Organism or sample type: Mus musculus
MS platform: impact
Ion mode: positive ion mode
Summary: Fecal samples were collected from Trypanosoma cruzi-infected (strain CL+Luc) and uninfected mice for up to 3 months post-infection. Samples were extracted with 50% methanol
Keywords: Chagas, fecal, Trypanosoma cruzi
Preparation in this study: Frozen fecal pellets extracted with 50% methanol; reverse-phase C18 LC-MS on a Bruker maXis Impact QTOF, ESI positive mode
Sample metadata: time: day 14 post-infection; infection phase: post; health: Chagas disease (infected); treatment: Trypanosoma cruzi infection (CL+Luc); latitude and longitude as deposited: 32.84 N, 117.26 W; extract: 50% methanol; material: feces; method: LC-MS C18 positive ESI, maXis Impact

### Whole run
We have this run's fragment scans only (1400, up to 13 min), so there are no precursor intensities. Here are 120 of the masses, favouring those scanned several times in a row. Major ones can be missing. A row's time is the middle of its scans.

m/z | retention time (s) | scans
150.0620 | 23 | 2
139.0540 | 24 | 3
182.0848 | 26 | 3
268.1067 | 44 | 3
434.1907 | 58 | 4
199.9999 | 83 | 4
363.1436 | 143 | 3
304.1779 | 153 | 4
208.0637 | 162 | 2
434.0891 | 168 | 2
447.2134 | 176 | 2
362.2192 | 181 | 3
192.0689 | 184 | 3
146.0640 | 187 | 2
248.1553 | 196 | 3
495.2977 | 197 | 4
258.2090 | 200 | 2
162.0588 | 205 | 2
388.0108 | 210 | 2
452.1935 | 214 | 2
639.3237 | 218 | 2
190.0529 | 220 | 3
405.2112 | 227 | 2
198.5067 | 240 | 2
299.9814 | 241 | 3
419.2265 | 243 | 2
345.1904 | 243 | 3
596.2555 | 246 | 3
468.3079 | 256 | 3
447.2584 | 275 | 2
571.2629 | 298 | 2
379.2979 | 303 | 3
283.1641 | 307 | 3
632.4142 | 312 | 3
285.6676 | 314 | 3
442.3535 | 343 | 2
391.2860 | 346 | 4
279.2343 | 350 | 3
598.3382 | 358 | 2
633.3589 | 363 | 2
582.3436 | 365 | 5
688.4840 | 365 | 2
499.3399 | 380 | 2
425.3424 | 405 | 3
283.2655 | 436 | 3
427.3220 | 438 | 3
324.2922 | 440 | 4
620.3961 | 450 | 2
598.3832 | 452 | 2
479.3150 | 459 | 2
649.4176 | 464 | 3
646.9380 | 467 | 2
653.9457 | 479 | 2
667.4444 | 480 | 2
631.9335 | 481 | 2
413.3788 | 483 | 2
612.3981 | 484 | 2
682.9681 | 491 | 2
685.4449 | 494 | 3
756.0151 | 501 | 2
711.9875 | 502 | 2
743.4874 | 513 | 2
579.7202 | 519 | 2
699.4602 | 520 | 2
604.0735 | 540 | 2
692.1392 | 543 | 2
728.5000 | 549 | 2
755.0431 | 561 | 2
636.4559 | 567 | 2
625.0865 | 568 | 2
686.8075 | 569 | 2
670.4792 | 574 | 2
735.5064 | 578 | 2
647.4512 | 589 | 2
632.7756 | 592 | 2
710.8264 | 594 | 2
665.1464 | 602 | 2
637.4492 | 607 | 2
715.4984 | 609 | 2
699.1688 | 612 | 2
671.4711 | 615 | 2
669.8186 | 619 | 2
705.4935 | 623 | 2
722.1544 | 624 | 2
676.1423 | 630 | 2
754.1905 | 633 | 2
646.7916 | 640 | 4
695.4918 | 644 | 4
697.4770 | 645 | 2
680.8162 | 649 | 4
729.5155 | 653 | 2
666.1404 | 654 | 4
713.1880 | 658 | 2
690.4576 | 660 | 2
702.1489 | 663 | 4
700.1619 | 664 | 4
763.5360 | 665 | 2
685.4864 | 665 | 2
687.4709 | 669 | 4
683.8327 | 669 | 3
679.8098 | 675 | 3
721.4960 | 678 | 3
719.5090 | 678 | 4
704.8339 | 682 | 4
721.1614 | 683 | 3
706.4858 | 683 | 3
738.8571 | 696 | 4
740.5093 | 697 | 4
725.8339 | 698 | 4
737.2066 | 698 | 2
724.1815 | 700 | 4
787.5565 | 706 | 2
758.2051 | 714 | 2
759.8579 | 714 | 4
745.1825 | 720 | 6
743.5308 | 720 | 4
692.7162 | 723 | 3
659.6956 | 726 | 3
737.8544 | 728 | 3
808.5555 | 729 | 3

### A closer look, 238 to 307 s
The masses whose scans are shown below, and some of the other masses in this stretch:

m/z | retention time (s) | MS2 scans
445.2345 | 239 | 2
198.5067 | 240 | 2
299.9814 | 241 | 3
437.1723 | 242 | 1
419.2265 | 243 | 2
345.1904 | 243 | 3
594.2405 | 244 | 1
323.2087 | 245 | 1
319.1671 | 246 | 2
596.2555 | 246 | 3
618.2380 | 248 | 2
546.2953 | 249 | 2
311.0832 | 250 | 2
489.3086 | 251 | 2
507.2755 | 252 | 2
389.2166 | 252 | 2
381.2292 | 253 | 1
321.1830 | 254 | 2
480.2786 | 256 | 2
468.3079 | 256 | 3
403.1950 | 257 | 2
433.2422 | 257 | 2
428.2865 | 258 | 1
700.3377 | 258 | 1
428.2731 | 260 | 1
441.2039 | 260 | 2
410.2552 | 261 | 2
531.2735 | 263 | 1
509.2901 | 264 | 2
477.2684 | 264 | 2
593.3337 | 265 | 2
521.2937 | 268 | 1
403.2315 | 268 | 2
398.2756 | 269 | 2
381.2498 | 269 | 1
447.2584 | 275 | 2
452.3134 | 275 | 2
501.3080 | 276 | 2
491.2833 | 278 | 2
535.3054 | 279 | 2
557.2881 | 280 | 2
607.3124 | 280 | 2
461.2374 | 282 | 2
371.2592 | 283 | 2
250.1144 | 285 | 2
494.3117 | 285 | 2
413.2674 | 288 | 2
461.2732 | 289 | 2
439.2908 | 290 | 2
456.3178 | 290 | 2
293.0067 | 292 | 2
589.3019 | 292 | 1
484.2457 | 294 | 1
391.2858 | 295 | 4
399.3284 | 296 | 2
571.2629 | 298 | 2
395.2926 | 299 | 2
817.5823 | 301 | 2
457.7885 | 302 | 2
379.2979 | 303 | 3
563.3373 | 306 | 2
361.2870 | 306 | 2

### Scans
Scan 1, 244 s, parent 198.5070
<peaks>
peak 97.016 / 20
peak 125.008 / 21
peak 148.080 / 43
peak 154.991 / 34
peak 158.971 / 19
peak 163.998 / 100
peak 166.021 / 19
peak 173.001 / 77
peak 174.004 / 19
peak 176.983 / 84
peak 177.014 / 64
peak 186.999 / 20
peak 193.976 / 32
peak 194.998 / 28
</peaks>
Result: Likely inorganic or metal-containing ion. A better scan would help confirm this.

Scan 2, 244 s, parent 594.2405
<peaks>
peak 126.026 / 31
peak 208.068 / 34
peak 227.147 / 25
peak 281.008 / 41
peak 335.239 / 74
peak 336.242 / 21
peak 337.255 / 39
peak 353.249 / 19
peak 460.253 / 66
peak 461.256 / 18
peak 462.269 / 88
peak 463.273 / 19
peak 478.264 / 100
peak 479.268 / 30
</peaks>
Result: Ion formula probably C26H44NO10S2+. Likely class: Steroids and steroid derivatives.
Peak assignments:
m/z 208.068 C7H14NO4S+
m/z 227.147 C16H19O+
m/z 335.239 C24H31O+
m/z 337.255 C24H33O+
m/z 353.249 C24H33O2+
m/z 460.253 C23H40O7S+•

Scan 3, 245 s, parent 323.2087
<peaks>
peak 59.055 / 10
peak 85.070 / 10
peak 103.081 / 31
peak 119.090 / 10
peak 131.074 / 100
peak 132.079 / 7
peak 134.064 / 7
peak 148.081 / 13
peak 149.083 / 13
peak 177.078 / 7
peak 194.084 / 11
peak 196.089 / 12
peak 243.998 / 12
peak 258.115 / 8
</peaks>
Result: Ion formula probably C15H31O7+. This ion alone may not settle the call. Much of the strong signal is not assigned to this ion.

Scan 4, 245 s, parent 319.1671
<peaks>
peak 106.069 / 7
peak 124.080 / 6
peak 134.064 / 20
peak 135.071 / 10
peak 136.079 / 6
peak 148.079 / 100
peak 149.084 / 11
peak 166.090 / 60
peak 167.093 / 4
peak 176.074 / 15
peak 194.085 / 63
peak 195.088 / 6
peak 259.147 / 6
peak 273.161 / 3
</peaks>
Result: The ion is C17H23N2O4+. A better scan would help confirm this. Much of the strong signal is not assigned to this ion.

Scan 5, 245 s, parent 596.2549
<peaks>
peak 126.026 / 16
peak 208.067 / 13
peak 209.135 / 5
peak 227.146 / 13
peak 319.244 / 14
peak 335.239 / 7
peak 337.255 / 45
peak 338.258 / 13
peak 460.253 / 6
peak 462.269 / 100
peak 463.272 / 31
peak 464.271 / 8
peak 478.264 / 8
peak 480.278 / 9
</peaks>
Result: [M+H]+ of C26H45NO10S2; a weak lead is 3-Sulfocholyltaurine, CC(CCC(=O)NCCS(=O)(=O)O)C1CCC2C3C(O)CC4CC(OS(=O)(=O)O)CCC4(C)C3CC(O)C12C or something close to it. Likely class: Steroids and steroid derivatives.
Peak assignments:
m/z 208.067 C7H14NO4S+
m/z 209.135 C16H17+
m/z 227.146 C16H19O+
m/z 319.244 C24H31+
m/z 335.239 C24H31O+
m/z 337.255 C24H33O+
Candidates for C26H45NO10S2 [M+H]+, with the chance of each:
3-Sulfocholyltaurine, CC(CCC(=O)NCCS(=O)(=O)O)C1CCC2C3C(O)CC4CC(OS(=O)(=O)O)CCC4(C)C3CC(O)C12C: 40%
CC(CCC(=O)NCCS(=O)(=O)O)C1CCC2C3C(OS(=O)(=O)O)CC4CC(O)CCC4(C)C3CC(O)C12C: 13%
CC(CCC(=O)NCCS(=O)(=O)O)C1CCC2C3C(OS(=O)(=O)O)C(O)C4CC(O)CCC4(C)C3CCC12C: 6%
something else: 41%

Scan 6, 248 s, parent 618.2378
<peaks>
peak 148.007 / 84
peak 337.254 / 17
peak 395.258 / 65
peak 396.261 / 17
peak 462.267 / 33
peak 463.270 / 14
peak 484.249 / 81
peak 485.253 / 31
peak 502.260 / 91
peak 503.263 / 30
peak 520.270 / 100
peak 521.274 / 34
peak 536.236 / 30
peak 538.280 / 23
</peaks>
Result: Comes out with scan 5, and together they fit one molecule, C26H45NO10S2, as [M+H]+ there and [M+Na]+ here. [M+Na]+ of C26H45NO10S2; a weak lead is 3-Sulfocholyltaurine, CC(CCC(=O)NCCS(=O)(=O)O)C1CCC2C3C(O)CC4CC(OS(=O)(=O)O)CCC4(C)C3CC(O)C12C or something close to it. Likely class: Steroids and steroid derivatives.
Peak assignments:
m/z 148.007 C4H6NO3S+
m/z 337.254 C22H34NaO+
m/z 538.280 C26H43NaO10+•
Candidates for C26H45NO10S2 [M+Na]+, with the chance of each:
3-Sulfocholyltaurine, CC(CCC(=O)NCCS(=O)(=O)O)C1CCC2C3C(O)CC4CC(OS(=O)(=O)O)CCC4(C)C3CC(O)C12C: 13%
CC(CCC(=O)NCCS(=O)(=O)O)C1CCC2C3C(OS(=O)(=O)O)CC4CC(O)CCC4(C)C3CC(O)C12C: 9%
CC(CCC(=O)NCCS(=O)(=O)O)C1CCC2C3C(OS(=O)(=O)O)C(O)C4CC(O)CCC4(C)C3CCC12C: 7%
something else: 71%

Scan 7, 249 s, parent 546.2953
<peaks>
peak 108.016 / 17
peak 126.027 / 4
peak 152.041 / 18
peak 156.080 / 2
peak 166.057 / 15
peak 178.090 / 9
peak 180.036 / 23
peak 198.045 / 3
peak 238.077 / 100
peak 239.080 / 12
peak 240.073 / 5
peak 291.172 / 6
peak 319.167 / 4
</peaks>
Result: C27H40N5O7+; most likely C27H39N5O7 as [M+H]+. No structure assigned. A better scan would help confirm this.
Peak assignments:
m/z 238.077 C14H10N2O2+•

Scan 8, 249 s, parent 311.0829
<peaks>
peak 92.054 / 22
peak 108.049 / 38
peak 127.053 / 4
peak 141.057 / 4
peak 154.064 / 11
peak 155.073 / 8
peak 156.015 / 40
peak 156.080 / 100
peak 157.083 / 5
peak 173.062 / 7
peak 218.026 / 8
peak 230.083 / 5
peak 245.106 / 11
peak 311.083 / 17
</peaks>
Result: [M+H]+ of C12H14N4O4S, probably Sulfadimethoxine, COc1cc(NS(=O)(=O)c2ccc(N)cc2)nc(OC)n1. Likely class: Benzene and substituted derivatives.
Peak assignments:
m/z 92.054 C3H10NS+
m/z 108.049 C3H10NOS+
m/z 141.057 C7H9O3+ (loss of C5H6N4OS)
m/z 154.064 C8H10O3+•
m/z 155.073 C8H11O3+ (loss of C4H4N4OS)
m/z 218.026 C6H8N3O4S+ (loss of C6H7N)
m/z 245.106 C12H13N4O2+ (loss of H2O2S)
m/z 311.083 precursor
Candidates for C12H14N4O4S [M+H]+, with the chance of each:
Sulfadimethoxine, COc1cc(NS(=O)(=O)c2ccc(N)cc2)nc(OC)n1: 79%
sulphamoprine, COc1cc(OC)nc(NS(=O)(=O)c2ccc(N)cc2)n1: 9%
Sulfadoxine, COc1ncnc(NS(=O)(=O)c2ccc(N)cc2)c1OC: 5%
something else: 7%

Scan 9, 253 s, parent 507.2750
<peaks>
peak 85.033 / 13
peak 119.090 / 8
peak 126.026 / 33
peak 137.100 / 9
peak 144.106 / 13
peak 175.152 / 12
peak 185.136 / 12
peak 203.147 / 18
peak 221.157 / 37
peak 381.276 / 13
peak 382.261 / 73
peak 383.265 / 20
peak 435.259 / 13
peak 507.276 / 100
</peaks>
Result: Ion formula probably C23H43N2O8S+.
Peak assignments:
m/z 119.090 C6H15S+
m/z 126.026 C5H6N2S+•
m/z 185.136 C14H17+
m/z 203.147 C14H19O+
m/z 221.157 C14H21O2+
m/z 382.261 C21H36NO5+ (loss of C2H7NO3S)
m/z 435.259 C20H39N2O6S+ (loss of C3H4O2)
m/z 507.276 precursor

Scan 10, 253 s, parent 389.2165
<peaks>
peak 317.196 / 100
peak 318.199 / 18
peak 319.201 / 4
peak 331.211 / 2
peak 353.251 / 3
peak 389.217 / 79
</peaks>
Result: [M+Na]+ of C17H34O8; best candidate, uncertain: CCCCOCCOCCOCCOCCOCCOCCC(=O)O. A better scan would help confirm this.
Peak assignments:
m/z 317.196 C14H30NaO6+ (loss of C3H4O2)
m/z 389.217 precursor
Candidates for C17H34O8 [M+Na]+, with the chance of each:
CCCCOCCOCCOCCOCCOCCOCCC(=O)O: 64%
something else: 36%

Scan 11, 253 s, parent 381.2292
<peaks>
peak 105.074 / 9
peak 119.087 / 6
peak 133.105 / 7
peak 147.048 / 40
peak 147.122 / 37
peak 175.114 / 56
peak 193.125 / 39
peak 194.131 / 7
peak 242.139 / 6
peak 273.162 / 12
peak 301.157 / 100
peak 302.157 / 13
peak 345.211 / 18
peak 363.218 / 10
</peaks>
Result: The ion is C21H33O6+. A better scan would help confirm this. Much of the strong signal is not assigned to this ion.

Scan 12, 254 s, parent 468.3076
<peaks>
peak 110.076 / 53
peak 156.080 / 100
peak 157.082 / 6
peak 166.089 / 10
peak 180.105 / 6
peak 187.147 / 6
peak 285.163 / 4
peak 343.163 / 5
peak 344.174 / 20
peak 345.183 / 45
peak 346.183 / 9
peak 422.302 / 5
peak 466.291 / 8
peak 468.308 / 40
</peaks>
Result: Ion formula probably C24H42N3O6+. A better scan would help confirm this.

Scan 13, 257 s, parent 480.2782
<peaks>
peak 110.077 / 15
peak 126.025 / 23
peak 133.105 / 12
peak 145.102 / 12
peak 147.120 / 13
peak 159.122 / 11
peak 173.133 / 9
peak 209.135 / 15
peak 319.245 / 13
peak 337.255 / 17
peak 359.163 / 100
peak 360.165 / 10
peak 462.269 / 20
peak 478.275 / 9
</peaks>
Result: Ion formula probably C26H42NO5S+. Much of the strong signal is not assigned to this ion.

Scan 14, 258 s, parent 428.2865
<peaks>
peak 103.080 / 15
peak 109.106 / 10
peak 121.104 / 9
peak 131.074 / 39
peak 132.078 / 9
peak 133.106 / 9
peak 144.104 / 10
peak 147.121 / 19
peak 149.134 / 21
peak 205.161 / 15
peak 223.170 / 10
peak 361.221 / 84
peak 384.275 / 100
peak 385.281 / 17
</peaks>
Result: Ion formula probably C19H42NO9+. This ion alone may not settle the call.

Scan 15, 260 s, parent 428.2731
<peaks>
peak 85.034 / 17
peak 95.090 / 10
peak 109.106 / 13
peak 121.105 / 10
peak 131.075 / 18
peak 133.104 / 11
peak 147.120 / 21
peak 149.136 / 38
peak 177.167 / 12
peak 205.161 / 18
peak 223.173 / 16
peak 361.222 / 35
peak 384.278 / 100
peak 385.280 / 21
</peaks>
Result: Unassigned.

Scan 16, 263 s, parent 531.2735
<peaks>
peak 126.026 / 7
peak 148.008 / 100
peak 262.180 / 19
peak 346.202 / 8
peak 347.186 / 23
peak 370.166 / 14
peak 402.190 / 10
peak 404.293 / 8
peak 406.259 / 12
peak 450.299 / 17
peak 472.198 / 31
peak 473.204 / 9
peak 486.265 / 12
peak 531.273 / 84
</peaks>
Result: C23H44N2NaO8S+; most likely C23H44N2O8S as [M+Na]+. No structure assigned.
Peak assignments:
m/z 148.008 C4H6NO3S+
m/z 262.180 C14H25NNaO2+
m/z 406.259 C21H37NNaO5+ (loss of C2H7NO3S)
m/z 531.273 precursor
Candidates for C23H44N2O8S [M+Na]+, with the chance of each:
C[N+](C)(C)CC(CC(=O)[O-])OC(=O)CCCCCCCCCCCCC(=O)NCCS(=O)(=O)O (in silico): 20%
something else: 80%

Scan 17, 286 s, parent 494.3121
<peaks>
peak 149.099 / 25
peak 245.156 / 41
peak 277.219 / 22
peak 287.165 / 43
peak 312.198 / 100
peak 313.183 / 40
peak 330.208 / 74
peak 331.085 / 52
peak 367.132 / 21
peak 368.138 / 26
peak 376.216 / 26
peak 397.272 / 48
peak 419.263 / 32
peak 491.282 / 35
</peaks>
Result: Ion formula probably C27H44NO7+. The call may need more than this one scan.

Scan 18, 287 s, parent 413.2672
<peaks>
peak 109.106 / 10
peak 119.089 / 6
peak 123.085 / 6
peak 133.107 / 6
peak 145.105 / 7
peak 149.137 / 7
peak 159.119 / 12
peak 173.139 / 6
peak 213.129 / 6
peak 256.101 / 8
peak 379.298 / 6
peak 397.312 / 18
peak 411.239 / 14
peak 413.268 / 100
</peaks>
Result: Ion formula probably C24H38NaO4+. A better scan would help confirm this.

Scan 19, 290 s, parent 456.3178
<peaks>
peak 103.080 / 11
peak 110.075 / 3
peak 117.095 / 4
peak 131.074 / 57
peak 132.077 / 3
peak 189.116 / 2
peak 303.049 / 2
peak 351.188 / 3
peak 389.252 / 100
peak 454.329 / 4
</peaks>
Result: Ion formula probably C21H46NO9+. A better scan would help confirm this.

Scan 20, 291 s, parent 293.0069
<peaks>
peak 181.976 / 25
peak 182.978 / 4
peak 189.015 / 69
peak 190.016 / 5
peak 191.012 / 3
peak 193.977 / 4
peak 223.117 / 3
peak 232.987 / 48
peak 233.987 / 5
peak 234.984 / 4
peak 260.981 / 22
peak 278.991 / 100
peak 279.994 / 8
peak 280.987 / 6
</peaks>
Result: Neutral losses: CH4O to 260.981, C2H4O2 to 232.987.

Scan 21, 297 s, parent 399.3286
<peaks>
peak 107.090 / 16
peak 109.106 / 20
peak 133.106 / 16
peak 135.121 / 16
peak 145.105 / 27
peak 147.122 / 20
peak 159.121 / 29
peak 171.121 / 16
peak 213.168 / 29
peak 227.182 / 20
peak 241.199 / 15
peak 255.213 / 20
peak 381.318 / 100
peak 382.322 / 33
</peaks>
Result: The ion is C27H43O2+. A better scan would help confirm this. Much of the strong signal is not assigned to this ion.

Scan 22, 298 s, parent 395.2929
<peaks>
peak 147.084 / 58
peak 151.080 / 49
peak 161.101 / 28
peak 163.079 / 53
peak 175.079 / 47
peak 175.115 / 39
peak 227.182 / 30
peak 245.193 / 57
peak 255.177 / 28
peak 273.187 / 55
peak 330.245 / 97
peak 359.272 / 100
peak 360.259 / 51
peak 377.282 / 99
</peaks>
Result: Neutral losses: H2O + NH3 to 360.259.

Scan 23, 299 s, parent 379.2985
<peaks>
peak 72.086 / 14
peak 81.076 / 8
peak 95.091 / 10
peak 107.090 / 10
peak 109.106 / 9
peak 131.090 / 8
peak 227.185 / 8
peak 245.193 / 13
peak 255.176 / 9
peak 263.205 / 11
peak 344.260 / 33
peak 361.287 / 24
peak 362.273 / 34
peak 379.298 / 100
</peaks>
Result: The ion is C22H39N2O3+. A better scan would help confirm this.

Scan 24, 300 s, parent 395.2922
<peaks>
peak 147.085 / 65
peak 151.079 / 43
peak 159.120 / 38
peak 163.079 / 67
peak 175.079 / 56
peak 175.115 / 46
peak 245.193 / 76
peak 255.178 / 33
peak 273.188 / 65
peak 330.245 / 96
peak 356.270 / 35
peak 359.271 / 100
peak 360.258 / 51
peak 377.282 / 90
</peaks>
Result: The ion is C22H39N2O4+. A better scan would help confirm this. Much of the strong signal is not assigned to this ion.

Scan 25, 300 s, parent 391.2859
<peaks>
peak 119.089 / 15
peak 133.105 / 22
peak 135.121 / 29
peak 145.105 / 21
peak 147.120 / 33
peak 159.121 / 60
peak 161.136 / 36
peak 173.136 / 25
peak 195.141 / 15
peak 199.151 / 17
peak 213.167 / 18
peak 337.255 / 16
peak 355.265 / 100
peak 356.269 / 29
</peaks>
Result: The ion is C24H39O4+. A better scan would help confirm this. Much of the strong signal is not assigned to this ion.

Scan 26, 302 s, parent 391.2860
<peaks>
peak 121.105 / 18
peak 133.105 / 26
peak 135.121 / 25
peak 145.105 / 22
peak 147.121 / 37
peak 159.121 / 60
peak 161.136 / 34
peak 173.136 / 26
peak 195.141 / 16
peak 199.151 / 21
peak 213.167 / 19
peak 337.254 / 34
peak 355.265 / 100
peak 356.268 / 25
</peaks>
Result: The ion is C24H39O4+. A better scan would help confirm this. Much of the strong signal is not assigned to this ion.

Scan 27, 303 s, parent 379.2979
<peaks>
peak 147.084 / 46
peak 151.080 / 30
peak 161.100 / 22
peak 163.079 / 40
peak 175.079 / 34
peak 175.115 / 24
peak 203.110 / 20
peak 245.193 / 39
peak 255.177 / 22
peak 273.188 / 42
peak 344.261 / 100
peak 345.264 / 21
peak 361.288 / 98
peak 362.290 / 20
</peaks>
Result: Ion formula probably C22H39N2O3+. A better scan would help confirm this. Much of the strong signal is not assigned to this ion.

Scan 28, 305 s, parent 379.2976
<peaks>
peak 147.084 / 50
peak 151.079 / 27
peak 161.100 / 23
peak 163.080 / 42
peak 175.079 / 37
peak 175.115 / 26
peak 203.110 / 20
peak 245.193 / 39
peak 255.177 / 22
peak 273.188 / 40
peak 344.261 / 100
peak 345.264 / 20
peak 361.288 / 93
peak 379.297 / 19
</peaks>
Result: Ion formula probably C22H39N2O3+. Much of the strong signal is not assigned to this ion.

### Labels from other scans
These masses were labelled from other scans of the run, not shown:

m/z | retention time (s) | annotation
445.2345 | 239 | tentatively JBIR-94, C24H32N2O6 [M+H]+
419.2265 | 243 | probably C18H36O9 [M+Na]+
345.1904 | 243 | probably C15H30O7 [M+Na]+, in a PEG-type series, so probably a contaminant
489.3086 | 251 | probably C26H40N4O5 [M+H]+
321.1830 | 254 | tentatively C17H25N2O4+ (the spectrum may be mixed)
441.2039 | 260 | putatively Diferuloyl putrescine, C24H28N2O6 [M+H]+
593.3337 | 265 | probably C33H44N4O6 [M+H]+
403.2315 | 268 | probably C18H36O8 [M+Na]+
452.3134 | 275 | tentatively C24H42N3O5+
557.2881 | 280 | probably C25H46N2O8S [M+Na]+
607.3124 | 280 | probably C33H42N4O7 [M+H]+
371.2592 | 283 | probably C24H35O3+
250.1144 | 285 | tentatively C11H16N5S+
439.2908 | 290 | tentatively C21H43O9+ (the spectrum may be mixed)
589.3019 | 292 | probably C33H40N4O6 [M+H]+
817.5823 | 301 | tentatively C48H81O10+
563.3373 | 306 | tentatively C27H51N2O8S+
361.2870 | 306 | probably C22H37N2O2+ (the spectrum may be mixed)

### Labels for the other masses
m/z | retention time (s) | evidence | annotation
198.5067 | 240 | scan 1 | probably an inorganic or metal-containing ion
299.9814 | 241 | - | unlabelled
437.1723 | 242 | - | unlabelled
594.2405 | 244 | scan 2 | tentatively C26H44NO10S2+
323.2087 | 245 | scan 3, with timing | probably [M+H]+ of the molecule that gives 345.1904 (C15H30O7), in a PEG-type series, so probably a contaminant
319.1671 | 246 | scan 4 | probably C17H23N2O4+ (the spectrum may be mixed)
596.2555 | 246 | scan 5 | tentatively 3-Sulfocholyltaurine or an isomer, C26H45NO10S2 [M+H]+
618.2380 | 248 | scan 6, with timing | probably [M+Na]+ of the molecule that gives 596.2555 (tentatively 3-Sulfocholyltaurine or an isomer)
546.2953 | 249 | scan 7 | probably C27H39N5O7 [M+H]+
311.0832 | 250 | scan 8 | likely Sulfadimethoxine, C12H14N4O4S [M+H]+, often an added standard
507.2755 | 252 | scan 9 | tentatively C23H43N2O8S+
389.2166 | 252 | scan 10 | tentatively CCCCOCCOCCOCCOCCOCCOCCC(=O)O, C17H34O8 [M+Na]+, usually a lab contaminant
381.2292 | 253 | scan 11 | probably C21H33O6+ (the spectrum may be mixed)
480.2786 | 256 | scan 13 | tentatively C26H42NO5S+ (the spectrum may be mixed)
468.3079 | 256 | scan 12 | tentatively C24H42N3O6+
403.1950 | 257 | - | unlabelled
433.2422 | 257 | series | probably an ethoxylated polymer, in a series 44.026 Da apart in neutral mass
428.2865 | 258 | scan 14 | tentatively C19H42NO9+
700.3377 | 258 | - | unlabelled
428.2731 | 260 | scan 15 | unlabelled
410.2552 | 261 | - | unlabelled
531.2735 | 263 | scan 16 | probably C23H44N2O8S [M+Na]+
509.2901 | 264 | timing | probably [M+H]+ of the molecule that gives 531.2735 (C23H44N2O8S)
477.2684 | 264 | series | probably an ethoxylated polymer, in a series 44.026 Da apart in neutral mass
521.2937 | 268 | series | probably an ethoxylated polymer, in a series 44.026 Da apart in neutral mass
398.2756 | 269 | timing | probably [M+NH4]+ of the molecule that gives 403.2315 (C18H36O8)
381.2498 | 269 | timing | probably [M+H]+ of the molecule that gives 403.2315 (C18H36O8)
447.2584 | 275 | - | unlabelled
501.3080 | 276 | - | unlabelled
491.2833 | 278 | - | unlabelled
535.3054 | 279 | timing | probably [M+H]+ of the molecule that gives 557.2881 (C25H46N2O8S)
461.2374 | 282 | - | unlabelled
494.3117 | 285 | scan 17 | tentatively C27H44NO7+
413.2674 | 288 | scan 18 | tentatively C24H38NaO4+
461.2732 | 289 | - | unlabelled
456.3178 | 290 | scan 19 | tentatively C21H46NO9+
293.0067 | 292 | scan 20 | unlabelled
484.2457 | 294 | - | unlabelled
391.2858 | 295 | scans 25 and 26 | probably C24H39O4+ (the spectrum may be mixed)
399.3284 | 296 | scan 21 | probably C27H43O2+ (the spectrum may be mixed)
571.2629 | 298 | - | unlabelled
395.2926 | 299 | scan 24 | probably C22H39N2O4+ (the spectrum may be mixed)
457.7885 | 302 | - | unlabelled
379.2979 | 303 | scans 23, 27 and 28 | probably C22H39N2O3+

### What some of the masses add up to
- At 243 s, 2 masses probably come from one molecule, C15H30O7, in a PEG-type series, so probably a contaminant: 345.1904 [M+Na]+ and 323.2087 [M+H]+.
- At 246 s, 2 masses probably come from one molecule, tentatively 3-Sulfocholyltaurine or an isomer (C26H45NO10S2): 596.2555 [M+H]+ and 618.2380 [M+Na]+.
- At 263 s, 2 masses probably come from one molecule, C23H44N2O8S: 531.2735 [M+Na]+ and 509.2901 [M+H]+.
- At 268 s, 3 masses probably come from one molecule, C18H36O8: 403.2315 [M+Na]+, 381.2498 [M+H]+ and 398.2756 [M+NH4]+.
- At 280 s, 2 masses probably come from one molecule, C25H46N2O8S: 557.2881 [M+Na]+ and 535.3054 [M+H]+.